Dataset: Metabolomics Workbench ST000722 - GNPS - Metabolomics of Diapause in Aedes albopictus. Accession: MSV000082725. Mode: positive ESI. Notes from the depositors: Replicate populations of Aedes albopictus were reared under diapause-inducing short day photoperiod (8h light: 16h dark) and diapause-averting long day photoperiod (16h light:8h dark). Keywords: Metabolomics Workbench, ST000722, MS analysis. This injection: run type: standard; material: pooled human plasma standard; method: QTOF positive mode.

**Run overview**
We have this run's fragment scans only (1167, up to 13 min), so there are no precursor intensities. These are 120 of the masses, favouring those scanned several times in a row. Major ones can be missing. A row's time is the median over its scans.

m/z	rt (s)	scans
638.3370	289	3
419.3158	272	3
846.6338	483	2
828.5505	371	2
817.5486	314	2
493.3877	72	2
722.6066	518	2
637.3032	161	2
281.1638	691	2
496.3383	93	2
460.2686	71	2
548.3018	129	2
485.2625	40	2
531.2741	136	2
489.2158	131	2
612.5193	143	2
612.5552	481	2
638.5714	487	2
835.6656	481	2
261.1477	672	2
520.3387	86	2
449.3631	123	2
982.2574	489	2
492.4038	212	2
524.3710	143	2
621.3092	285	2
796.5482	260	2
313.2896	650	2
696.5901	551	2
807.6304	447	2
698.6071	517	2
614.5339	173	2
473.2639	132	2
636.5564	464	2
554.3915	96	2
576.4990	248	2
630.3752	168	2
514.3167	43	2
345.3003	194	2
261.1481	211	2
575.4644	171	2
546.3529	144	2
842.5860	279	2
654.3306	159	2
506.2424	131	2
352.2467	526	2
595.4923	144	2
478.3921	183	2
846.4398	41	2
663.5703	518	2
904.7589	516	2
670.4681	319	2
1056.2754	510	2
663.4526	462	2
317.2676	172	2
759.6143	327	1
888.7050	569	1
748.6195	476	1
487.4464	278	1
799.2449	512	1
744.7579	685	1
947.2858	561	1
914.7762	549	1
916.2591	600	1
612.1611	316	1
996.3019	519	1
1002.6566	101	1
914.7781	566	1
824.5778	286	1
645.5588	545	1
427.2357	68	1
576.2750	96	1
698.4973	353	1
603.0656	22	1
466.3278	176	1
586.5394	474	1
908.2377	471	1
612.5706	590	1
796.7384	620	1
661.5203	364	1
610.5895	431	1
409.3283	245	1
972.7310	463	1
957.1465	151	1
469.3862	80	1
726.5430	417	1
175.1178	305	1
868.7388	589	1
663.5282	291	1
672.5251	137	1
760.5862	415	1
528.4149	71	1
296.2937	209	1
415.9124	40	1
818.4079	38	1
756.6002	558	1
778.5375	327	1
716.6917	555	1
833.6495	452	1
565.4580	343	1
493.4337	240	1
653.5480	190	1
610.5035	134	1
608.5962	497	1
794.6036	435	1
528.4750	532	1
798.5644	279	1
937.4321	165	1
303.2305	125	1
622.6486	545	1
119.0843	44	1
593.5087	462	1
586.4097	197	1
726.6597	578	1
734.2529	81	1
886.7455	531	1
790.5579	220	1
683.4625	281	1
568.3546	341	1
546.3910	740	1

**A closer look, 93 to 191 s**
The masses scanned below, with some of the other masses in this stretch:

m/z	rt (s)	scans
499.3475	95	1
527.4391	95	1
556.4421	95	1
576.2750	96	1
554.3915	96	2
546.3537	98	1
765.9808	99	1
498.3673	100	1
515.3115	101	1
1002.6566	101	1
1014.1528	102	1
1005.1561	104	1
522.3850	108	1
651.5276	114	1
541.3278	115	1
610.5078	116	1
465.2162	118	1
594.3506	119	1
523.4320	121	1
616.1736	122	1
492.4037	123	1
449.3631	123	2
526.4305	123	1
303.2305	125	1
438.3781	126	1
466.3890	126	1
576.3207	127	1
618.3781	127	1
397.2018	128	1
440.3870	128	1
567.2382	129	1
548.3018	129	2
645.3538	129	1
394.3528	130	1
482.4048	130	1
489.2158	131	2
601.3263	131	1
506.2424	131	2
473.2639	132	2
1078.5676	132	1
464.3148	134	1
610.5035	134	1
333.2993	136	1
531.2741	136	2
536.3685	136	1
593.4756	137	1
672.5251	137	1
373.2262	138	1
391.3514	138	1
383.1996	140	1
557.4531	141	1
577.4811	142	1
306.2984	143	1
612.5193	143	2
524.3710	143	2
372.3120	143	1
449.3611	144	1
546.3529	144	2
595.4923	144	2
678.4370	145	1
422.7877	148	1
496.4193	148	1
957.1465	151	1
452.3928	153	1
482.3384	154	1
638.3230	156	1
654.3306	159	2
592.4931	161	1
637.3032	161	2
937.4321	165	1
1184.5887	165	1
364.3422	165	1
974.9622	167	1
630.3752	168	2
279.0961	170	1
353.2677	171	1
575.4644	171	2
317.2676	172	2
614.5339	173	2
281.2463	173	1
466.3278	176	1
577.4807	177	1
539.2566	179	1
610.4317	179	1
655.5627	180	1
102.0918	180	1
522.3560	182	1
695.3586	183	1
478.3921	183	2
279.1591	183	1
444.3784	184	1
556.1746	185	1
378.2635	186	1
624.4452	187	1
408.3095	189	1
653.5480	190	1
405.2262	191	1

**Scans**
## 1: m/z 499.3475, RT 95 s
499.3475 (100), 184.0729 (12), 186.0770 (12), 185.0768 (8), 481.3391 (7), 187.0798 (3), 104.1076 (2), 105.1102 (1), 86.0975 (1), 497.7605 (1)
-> Tentative formulas, best first: C23H52N2O7P+ 0.10. Neutral losses: H2O to 481.3391. Low-mass fragments fit 104.1076 C5H14NO+. Often a marker: 104.1076 (choline); isomers are possible.

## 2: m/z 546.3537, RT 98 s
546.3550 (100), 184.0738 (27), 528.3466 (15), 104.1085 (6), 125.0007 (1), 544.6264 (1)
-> Likely the lipid LPC 20:3 (C28H52NO7P, [M+H]+). Estimated probability 0.71.
Peaks:
m/z 125.0007 C2H6O4P+
m/z 184.0738 C5H15NO4P+
m/z 528.3466 C28H51NO6P+
m/z 546.3550 precursor

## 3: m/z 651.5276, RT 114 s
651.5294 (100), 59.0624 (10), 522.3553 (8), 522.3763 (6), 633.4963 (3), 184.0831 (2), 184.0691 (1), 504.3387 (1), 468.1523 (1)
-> Best ion formula, uncertain: C38H71N2O6+. Another ion of the same compound would help confirm this.

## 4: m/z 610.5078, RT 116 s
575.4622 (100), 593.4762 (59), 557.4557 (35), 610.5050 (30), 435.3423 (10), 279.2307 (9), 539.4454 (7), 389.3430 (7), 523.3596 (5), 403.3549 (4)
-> Ion C36H68NO6+, likely [M+NH4]+ of C36H64O6; structure open.

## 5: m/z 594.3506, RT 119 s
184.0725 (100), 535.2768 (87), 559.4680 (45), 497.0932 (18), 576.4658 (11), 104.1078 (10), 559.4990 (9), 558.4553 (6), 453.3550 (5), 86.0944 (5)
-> Best ion formula, uncertain: C30H54NNaO7P+. Estimated probability 0.79. Class: Glycerophospholipids.
Peaks:
m/z 104.1078 C5H14NO+
m/z 535.2768 C27H45NaO7P+

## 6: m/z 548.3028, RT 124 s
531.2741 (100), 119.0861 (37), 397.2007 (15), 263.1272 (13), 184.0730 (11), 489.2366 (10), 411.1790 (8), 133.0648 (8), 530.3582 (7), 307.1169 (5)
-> Ion C33H42NO6+, likely [M+NH4]+ of C33H38O6; structure open. A better scan would help confirm this. Estimated probability 0.74.
Peaks:
m/z 119.0861 C9H11+
m/z 133.0648 C9H9O+
m/z 263.1272 C15H19O4+
m/z 307.1169 C16H19O6+
m/z 397.2007 C24H29O5+
m/z 411.1790 C24H27O6+
m/z 531.2741 C33H39O6+

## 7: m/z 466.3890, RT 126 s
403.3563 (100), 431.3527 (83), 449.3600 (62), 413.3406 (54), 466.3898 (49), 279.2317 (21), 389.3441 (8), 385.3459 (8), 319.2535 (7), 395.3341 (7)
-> Composition C28H52NO4+; not identified further. Estimated probability 1.00.
Peaks:
m/z 279.2317 C18H31O2+
m/z 385.3459 C27H45O+
m/z 403.3563 C27H47O2+
m/z 413.3406 C28H45O2+
m/z 431.3527 C28H47O3+
m/z 449.3600 C28H49O4+
m/z 466.3898 precursor

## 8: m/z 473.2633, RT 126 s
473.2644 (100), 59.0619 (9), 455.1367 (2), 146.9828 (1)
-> Best ion formula, uncertain: C22H43NaO7P+. Another ion of the same compound would help confirm this.

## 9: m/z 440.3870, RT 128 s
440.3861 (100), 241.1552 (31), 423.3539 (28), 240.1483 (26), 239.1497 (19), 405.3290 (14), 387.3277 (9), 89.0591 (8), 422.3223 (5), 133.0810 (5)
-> Low-mass fragments fit 89.0591 C4H9O2+. Often a marker: 89.0591 (polyethylene glycol unit); isomers are possible.

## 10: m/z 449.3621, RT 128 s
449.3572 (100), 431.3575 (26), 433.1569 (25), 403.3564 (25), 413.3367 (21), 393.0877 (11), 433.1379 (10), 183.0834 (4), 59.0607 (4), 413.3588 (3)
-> Neutral losses: CH2O2 to 403.3564. Low-mass fragments fit 59.0607 C2H7N2+.

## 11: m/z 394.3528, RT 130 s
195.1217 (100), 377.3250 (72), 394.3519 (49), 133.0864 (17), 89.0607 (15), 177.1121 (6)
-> Ion C21H48NO5+, likely [M+NH4]+ of C21H44O5; structure open. Estimated probability 0.95. Class: Organooxygen compounds.
Ranked candidates for C21H44O5 [M+NH4]+:
2-[2-[2-(2-tridecoxyethoxy)ethoxy]ethoxy]ethanol, CCCCCCCCCCCCCOCCOCCOCCOCCO: 26%
2-[2-[2-[2-(11-methyldodecoxy)ethoxy]ethoxy]ethoxy]ethanol, CC(C)CCCCCCCCCCOCCOCCOCCOCCO: 3%
not listed: 71%
Peaks:
m/z 195.1217 C8H19O5+
m/z 377.3250 C21H45O5+
m/z 394.3519 precursor

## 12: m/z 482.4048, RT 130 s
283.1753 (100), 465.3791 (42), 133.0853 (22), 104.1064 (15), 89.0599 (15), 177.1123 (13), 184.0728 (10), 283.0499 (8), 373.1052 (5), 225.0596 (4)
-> Ion C25H56NO7+, likely [M+NH4]+ of C25H52O7; structure open. Estimated probability 0.91. Class: Organooxygen compounds.
Ranked candidates for C25H52O7 [M+NH4]+:
CCCCCCCCCCCCCOCCOCCOCCOCCOCCOCCO: 22%
CCCCCCCCCCCC(C)OCCOCCOCCOCCOCCOCCO (in silico): 10%
not listed: 68%
Peaks:
m/z 283.1753 C12H27O7+
m/z 465.3791 C25H53O7+

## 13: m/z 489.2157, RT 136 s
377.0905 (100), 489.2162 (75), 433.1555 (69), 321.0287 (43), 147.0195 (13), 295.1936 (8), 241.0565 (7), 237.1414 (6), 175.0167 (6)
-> Best ion formula, uncertain: C23H39O7P2+. Another ion of the same compound would help confirm this. Estimated probability 0.80.
Peaks:
m/z 147.0195 C5H8O3P+
m/z 321.0287 C11H15O7P2+
m/z 377.0905 C15H23O7P2+
m/z 433.1555 C19H31O7P2+
m/z 489.2162 precursor

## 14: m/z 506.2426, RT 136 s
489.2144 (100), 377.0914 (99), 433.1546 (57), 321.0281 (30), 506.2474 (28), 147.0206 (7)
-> Ion C23H42NO7P2+, likely [M+NH4]+ of C23H38O7P2; structure open. Estimated probability 0.81.
Ranked candidates for C23H38O7P2 [M+NH4]+:
CC(C)(C)c1cc(C(C)(C)C)c(OP2OCC3(CO2)COP(=O)(O)OC3)c(C(C)(C)C)c1 (in silico): 18%
not listed: 82%
Peaks:
m/z 147.0206 C5H8O3P+
m/z 321.0281 C11H15O7P2+
m/z 377.0914 C15H23O7P2+
m/z 433.1546 C19H31O7P2+
m/z 489.2144 C23H39O7P2+
m/z 506.2474 precursor

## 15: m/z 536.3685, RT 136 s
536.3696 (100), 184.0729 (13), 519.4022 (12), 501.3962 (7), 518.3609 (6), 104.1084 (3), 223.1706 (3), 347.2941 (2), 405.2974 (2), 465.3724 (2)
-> Fragments are those of a lysophosphatidylcholine. Mass fits LPC 19:1, C27H54NO7P, as [M+H]+.
Peaks:
m/z 184.0729 C5H15NO4P+
m/z 405.2974 C25H41O4+
m/z 465.3724 C25H54O5P+
m/z 518.3609 C27H53NO6P+
m/z 536.3696 precursor

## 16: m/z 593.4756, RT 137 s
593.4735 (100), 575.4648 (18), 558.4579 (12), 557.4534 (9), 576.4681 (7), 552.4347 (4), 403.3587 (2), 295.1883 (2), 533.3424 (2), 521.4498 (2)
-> Composition C36H65O6+; not identified further. Estimated probability 0.94. Class: Fatty Acyls.
Peaks:
m/z 295.1883 C17H27O4+
m/z 403.3587 C27H47O2+
m/z 552.4347 C33H60O6+•
m/z 557.4534 C36H61O4+
m/z 575.4648 C36H63O5+
m/z 593.4735 precursor

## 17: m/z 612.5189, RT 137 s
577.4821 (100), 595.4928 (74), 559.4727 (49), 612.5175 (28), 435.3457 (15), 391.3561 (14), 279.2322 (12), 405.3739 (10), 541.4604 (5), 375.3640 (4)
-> Ion C36H70NO6+, likely [M+NH4]+ of C36H66O6; structure open. Estimated probability 0.86.
Peaks:
m/z 279.2322 C18H31O2+
m/z 375.3640 C26H47O+
m/z 391.3561 C26H47O2+
m/z 405.3739 C27H49O2+
m/z 541.4604 C36H61O3+
m/z 559.4727 C36H63O4+
m/z 577.4821 C36H65O5+
m/z 595.4928 C36H67O6+
m/z 612.5175 precursor

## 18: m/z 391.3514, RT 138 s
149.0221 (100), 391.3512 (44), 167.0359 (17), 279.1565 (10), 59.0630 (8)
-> Best ion formula, uncertain: C21H47N2O4+. Another ion of the same compound would help confirm this.

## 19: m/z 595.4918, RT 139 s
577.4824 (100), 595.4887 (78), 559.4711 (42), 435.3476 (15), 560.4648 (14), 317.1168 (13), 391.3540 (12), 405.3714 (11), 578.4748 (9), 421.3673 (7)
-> Appears at about the same time as scan 17, and the two masses fit one molecule, C36H66O6, as [M+NH4]+ there and [M+H]+ here. That would make the ion C36H67O6+.
Peaks:
m/z 391.3540 C26H47O2+
m/z 405.3714 C27H49O2+
m/z 421.3673 C27H49O3+
m/z 435.3476 C27H47O4+
m/z 559.4711 C36H63O4+
m/z 577.4824 C36H65O5+
m/z 595.4887 precursor

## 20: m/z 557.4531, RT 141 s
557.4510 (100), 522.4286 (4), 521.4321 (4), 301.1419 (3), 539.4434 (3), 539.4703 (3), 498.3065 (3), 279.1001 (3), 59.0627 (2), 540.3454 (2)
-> Neutral losses: H2O to 539.4434, 2 H2O to 521.4321.

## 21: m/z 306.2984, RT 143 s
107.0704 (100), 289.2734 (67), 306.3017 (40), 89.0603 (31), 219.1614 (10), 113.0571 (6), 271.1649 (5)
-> Ion C17H40NO3+, likely [M+NH4]+ of C17H36O3; structure open. Estimated probability 0.95. Class: Organooxygen compounds.
Ranked candidates for C17H36O3 [M+NH4]+:
2-(2-tridecoxyethoxy)ethanol, CCCCCCCCCCCCCOCCOCCO: 44%
2-[2-(11-methyldodecoxy)ethoxy]ethanol, CC(C)CCCCCCCCCCOCCOCCO: 3%
not listed: 53%
Peaks:
m/z 107.0704 C4H11O3+
m/z 289.2734 C17H37O3+
m/z 306.3017 precursor

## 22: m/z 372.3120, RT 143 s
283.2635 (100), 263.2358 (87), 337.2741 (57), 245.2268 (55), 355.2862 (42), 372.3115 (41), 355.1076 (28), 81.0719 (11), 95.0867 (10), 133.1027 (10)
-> Lipid MG 18:2 (C21H38O4, [M+NH4]+); chains and positions are not fixed. Estimated probability 0.93.
Peaks:
m/z 245.2268 C18H29+
m/z 263.2358 C18H31O+
m/z 283.2635 C18H35O2+
m/z 337.2741 C21H37O3+
m/z 355.2862 C21H39O4+
m/z 372.3115 precursor

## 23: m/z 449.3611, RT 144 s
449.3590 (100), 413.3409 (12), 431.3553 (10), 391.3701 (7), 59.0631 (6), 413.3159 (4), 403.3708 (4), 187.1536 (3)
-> Best ion formula, uncertain: C28H49O4+.

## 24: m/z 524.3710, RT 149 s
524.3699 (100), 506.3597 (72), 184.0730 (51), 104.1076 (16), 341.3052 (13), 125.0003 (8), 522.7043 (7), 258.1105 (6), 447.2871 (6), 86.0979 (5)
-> Fragments are those of a lysophosphatidylcholine. Mass fits LPC 18:0, C26H54NO7P, as [M+H]+. Branching and the place of the chain on the backbone are not determined.
Peaks:
m/z 104.1076 C5H14NO+
m/z 125.0003 C2H6O4P+
m/z 184.0730 C5H15NO4P+
m/z 341.3052 C21H41O3+
m/z 447.2871 C23H44O6P+
m/z 506.3597 C26H53NO6P+
m/z 524.3699 precursor

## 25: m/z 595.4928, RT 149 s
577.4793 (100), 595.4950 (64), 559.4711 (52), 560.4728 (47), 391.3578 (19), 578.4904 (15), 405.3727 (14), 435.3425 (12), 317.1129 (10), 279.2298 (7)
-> This mass peaks at the same time as that of scan 17, and together they fit one molecule, C36H66O6, as [M+NH4]+ there and [M+H]+ here. The ion is then C36H67O6+.
Peaks:
m/z 279.2298 C18H31O2+
m/z 391.3578 C26H47O2+
m/z 405.3727 C27H49O2+
m/z 559.4711 C36H63O4+
m/z 577.4793 C36H65O5+
m/z 578.4904 C36H66O5+•
m/z 595.4950 precursor

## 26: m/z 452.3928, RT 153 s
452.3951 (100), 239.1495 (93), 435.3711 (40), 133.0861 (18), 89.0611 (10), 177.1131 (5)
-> Ion C24H54NO6+, likely [M+NH4]+ of C24H50O6; structure open. Estimated probability 0.98. Class: Organooxygen compounds.
Ranked candidates for C24H50O6 [M+NH4]+:
CCCCCCCCCCCCCCOCCOCCOCCOCCOCCO: 43%
CCCCCCCCCCCCC(C)OCCOCCOCCOCCOCCO (in silico): 5%
not listed: 52%
Peaks:
m/z 239.1495 C10H23O6+
m/z 452.3951 precursor

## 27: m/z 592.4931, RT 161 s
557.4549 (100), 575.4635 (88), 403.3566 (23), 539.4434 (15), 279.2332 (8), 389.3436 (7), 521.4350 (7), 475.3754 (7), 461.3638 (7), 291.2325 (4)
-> Ion C36H66NO5+, likely [M+NH4]+ of C36H62O5; structure open. Estimated probability 0.93.
Peaks:
m/z 279.2332 C18H31O2+
m/z 291.2325 C19H31O2+
m/z 389.3436 C26H45O2+
m/z 403.3566 C27H47O2+
m/z 461.3638 C29H49O4+
m/z 475.3754 C30H51O4+
m/z 521.4350 C36H57O2+
m/z 539.4434 C36H59O3+
m/z 557.4549 C36H61O4+
m/z 575.4635 C36H63O5+

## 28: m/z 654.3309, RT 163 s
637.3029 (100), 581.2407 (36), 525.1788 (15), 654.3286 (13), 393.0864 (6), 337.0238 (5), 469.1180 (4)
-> [M+NH4]+ of C33H50O8P2; best candidate, uncertain: CC(C)(C)c1ccc(OP2(=O)OCC3(CO2)COP(=O)(Oc2ccc(C(C)(C)C)cc2C(C)(C)C)OC3)c(C(C)(C)C)c1. Estimated probability 0.63.
Ranked candidates for C33H50O8P2 [M+NH4]+:
CC(C)(C)c1ccc(OP2(=O)OCC3(CO2)COP(=O)(Oc2ccc(C(C)(C)C)cc2C(C)(C)C)OC3)c(C(C)(C)C)c1: 63%
not listed: 37%
Peaks:
m/z 393.0864 C15H23O8P2+
m/z 469.1180 C21H27O8P2+
m/z 525.1788 C25H35O8P2+
m/z 581.2407 C29H43O8P2+
m/z 637.3029 C33H51O8P2+
m/z 654.3286 precursor

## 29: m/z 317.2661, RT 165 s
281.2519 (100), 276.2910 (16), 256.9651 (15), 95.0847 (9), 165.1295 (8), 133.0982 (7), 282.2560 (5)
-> Best ion formula, uncertain: C18H37O4+. A better scan would help confirm this.

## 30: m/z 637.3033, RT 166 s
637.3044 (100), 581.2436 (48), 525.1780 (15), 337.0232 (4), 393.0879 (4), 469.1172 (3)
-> Comes out with scan 28, and the two masses fit one molecule, C33H50O8P2, as [M+NH4]+ there and [M+H]+ here. That would make the ion C33H51O8P2+.
Peaks:
m/z 337.0232 C11H15O8P2+
m/z 393.0879 C15H23O8P2+
m/z 469.1172 C21H27O8P2+
m/z 525.1780 C25H35O8P2+
m/z 581.2436 C29H43O8P2+
m/z 637.3044 precursor

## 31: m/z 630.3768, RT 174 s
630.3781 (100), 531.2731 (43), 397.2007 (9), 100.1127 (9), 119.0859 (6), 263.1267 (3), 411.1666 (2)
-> Low-mass fragments fit 119.0859 C9H11+, 100.1127 C6H14N+.

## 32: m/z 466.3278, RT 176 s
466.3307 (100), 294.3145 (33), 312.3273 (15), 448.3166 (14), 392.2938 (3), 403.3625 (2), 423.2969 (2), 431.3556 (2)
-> Ion C23H49NO6P+, likely [M+H]+ of C23H48NO6P; structure open. Estimated probability 0.97. Class: Glycerophospholipids.
Peaks:
m/z 294.3145 C20H40N+
m/z 312.3273 C20H42NO+
m/z 392.2938 C20H43NO4P+
m/z 448.3166 C23H47NO5P+
m/z 466.3307 precursor

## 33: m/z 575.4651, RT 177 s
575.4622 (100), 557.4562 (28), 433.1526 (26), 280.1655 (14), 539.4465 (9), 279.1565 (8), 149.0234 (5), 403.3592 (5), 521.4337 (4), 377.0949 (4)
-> Neutral losses: H2O to 557.4562, 2 H2O to 539.4465, 3 H2O to 521.4337.

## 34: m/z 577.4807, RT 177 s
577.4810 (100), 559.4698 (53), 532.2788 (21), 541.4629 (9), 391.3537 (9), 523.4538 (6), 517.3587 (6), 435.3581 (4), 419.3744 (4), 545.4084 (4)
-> Ion C36H65O5+, likely [M+H]+ of C36H64O5; structure open. Estimated probability 0.72.
Peaks:
m/z 419.3744 C24H51O5+
m/z 523.4538 C36H59O2+
m/z 541.4629 C36H61O3+
m/z 559.4698 C36H63O4+
m/z 577.4810 precursor

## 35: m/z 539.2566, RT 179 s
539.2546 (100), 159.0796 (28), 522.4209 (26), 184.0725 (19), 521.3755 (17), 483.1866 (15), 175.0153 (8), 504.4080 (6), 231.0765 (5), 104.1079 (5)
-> Low-mass fragments fit 104.1079 C5H14NO+. Often a marker: 104.1079 (choline); isomers are possible.

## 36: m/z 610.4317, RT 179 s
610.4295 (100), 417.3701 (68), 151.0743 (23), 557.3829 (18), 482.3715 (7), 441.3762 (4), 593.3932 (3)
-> Ion C34H60NO8+, likely [M+NH4]+ of C34H56O8; structure open. Estimated probability 0.98. Class: Prenol lipids.
Ranked candidates for C34H56O8 [M+NH4]+:
Cc1c(OC2OC(C(=O)O)C(O)C(O)C2O)cc2c(c1C)OC(C)(CCCC(C)CCCC(C)CCCC(C)C)CC2 (in silico): 19%
not listed: 81%
Peaks:
m/z 151.0743 C9H11O2+
m/z 417.3701 C28H49O2+
m/z 482.3715 C24H52NO8+
m/z 557.3829 C34H53O6+
m/z 610.4295 precursor

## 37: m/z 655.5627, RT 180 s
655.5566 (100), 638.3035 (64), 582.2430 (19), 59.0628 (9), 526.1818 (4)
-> Composition C38H75N2O6+; not identified further. Another ion of the same compound would help confirm this.

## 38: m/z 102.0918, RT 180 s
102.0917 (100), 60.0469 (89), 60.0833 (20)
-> Best ion formula, uncertain: C5H12NO+.

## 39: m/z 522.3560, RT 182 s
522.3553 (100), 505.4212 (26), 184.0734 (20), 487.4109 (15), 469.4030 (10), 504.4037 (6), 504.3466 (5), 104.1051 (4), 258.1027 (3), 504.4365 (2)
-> Composition C26H53NO7P+; not identified further.

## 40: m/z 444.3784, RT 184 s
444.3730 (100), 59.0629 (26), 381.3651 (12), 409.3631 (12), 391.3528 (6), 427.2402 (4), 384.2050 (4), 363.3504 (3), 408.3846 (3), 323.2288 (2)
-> Unassigned.

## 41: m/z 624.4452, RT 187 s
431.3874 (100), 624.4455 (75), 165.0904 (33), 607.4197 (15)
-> Ion C35H62NO8+, likely [M+NH4]+ of C35H58O8; structure open. Estimated probability 1.00. Class: Prenol lipids.
Ranked candidates for C35H58O8 [M+NH4]+:
Cc1c(C)c2c(c(C)c1OC1OC(C(=O)O)C(O)C(O)C1O)CCC(C)(CCCC(C)CCCC(C)CCCC(C)C)O2 (in silico): 23%
not listed: 77%
Peaks:
m/z 165.0904 C10H13O2+
m/z 431.3874 C29H51O2+
m/z 607.4197 C35H59O8+
m/z 624.4455 precursor

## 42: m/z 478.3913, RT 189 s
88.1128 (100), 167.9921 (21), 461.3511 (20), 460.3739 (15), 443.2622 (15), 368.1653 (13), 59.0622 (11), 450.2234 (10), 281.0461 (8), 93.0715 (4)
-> Tentative formulas, best first: C29H52NO4+ 0.10. Low-mass fragments fit 88.1128 C5H14N+.

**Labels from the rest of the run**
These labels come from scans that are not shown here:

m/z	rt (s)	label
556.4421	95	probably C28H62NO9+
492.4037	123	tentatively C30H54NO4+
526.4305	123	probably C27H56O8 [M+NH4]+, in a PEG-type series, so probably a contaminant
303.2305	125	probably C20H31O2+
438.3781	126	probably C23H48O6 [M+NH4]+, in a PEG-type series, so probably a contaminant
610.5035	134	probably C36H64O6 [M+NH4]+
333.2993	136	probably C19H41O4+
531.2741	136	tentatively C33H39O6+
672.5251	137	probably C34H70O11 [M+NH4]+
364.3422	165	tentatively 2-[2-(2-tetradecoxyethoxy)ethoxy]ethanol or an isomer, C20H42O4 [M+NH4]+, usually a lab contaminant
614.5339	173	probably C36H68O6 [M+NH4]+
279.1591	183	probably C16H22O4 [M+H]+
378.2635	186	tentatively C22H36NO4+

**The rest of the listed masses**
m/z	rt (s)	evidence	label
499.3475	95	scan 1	unassigned
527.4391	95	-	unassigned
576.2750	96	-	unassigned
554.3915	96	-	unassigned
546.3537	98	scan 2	likely LPC 20:3, C28H52NO7P [M+H]+
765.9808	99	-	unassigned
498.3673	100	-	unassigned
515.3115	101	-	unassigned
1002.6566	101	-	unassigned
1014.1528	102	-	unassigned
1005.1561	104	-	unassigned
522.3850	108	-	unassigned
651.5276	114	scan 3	tentatively C38H71N2O6+
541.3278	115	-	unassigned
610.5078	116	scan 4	probably C36H64O6 [M+NH4]+
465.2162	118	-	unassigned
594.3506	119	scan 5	tentatively C30H54NNaO7P+
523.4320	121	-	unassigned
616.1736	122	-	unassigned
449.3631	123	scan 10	unassigned
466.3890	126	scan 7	C28H52NO4+
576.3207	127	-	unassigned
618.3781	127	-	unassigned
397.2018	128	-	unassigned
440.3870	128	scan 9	unassigned
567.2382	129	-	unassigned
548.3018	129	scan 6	probably C33H38O6 [M+NH4]+
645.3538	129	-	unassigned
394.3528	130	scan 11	probably C21H44O5 [M+NH4]+, in a PEG-type series, so probably a contaminant
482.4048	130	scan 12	probably C25H52O7 [M+NH4]+, in a PEG-type series, so probably a contaminant
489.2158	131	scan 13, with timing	probably [M+H]+ of the molecule that gives 506.2424 (C23H38O7P2)
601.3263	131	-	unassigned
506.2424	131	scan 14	probably C23H38O7P2 [M+NH4]+
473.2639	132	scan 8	tentatively C22H43NaO7P+
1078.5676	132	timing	probably [2M+NH4]+ of the molecule that gives 548.3018 (C33H38O6)
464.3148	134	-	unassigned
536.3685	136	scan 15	LPC 19:1, C27H54NO7P [M+H]+
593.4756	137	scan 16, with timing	probably [M+H]+ of the molecule that gives 610.5035 (C36H64O6)
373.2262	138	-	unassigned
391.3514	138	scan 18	tentatively C21H47N2O4+
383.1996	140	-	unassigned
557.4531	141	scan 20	unassigned
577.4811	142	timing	probably [M+H-H2O]+ of the molecule that gives 595.4923 (C36H66O6)
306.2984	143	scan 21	probably C17H36O3 [M+NH4]+, in a PEG-type series, so probably a contaminant
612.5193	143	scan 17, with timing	probably [M+NH4]+ of the molecule that gives 595.4923 (C36H66O6)
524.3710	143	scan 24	LPC 18:0, C26H54NO7P [M+H]+
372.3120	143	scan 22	MG 18:2, C21H38O4 [M+NH4]+
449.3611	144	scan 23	tentatively C28H49O4+
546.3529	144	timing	probably [M+Na]+ of the molecule that gives 524.3710 (LPC 18:0)
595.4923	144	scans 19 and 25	probably C36H66O6 [M+H]+
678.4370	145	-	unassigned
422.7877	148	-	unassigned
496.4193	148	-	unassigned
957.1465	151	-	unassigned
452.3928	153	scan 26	probably C24H50O6 [M+NH4]+
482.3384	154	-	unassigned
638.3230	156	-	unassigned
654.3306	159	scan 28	tentatively CC(C)(C)c1ccc(OP2(=O)OCC3(CO2)COP(=O)(Oc2ccc(C(C)(C)C)cc2C(C)(C)C)OC3)c(C(C)(C)C)c1, C33H50O8P2 [M+NH4]+, usually a lab contaminant
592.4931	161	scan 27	probably C36H62O5 [M+NH4]+
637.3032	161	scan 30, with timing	probably [M+H]+ of the molecule that gives 654.3306 (C33H50O8P2), usually a lab contaminant
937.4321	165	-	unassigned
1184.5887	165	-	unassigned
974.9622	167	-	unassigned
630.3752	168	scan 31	unassigned
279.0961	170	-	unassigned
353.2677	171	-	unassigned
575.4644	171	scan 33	unassigned
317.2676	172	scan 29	tentatively C18H37O4+
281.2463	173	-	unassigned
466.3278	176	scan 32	probably C23H48NO6P [M+H]+
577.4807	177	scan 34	probably C36H64O5 [M+H]+
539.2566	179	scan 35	unassigned
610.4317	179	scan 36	probably C34H56O8 [M+NH4]+
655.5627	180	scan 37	probably C38H75N2O6+
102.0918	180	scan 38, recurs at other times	tentatively C5H12NO+ (perhaps background, or a peak's tail)
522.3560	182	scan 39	probably C26H53NO7P+
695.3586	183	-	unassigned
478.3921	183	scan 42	unassigned
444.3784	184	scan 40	unassigned
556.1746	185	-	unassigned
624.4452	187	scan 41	probably C35H58O8 [M+NH4]+
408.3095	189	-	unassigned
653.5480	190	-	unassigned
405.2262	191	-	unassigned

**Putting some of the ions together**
- At 129 s, 2 masses probably come from one molecule, C33H38O6: 548.3018 [M+NH4]+ and 1078.5676 [2M+NH4]+.
- At 131 s, 2 masses probably come from one molecule, C23H38O7P2: 506.2424 [M+NH4]+ and 489.2158 [M+H]+.
- At 134 s, 2 masses probably come from one molecule, C36H64O6: 610.5035 [M+NH4]+ and 593.4756 [M+H]+.
- At 143 s, 2 masses probably come from one molecule, LPC 18:0 (C26H54NO7P): 524.3710 [M+H]+ and 546.3529 [M+Na]+.
- At 144 s, 3 masses probably come from one molecule, C36H66O6: 595.4923 [M+H]+, 612.5193 [M+NH4]+ and 577.4811 [M+H-H2O]+.
- At 159 s, 2 masses probably come from one molecule, tentatively CC(C)(C)c1ccc(OP2(=O)OCC3(CO2)COP(=O)(Oc2ccc(C(C)(C)C)cc2C(C)(C)C)OC3)c(C(C)(C)C)c1 (C33H50O8P2), usually a lab contaminant: 654.3306 [M+NH4]+ and 637.3032 [M+H]+.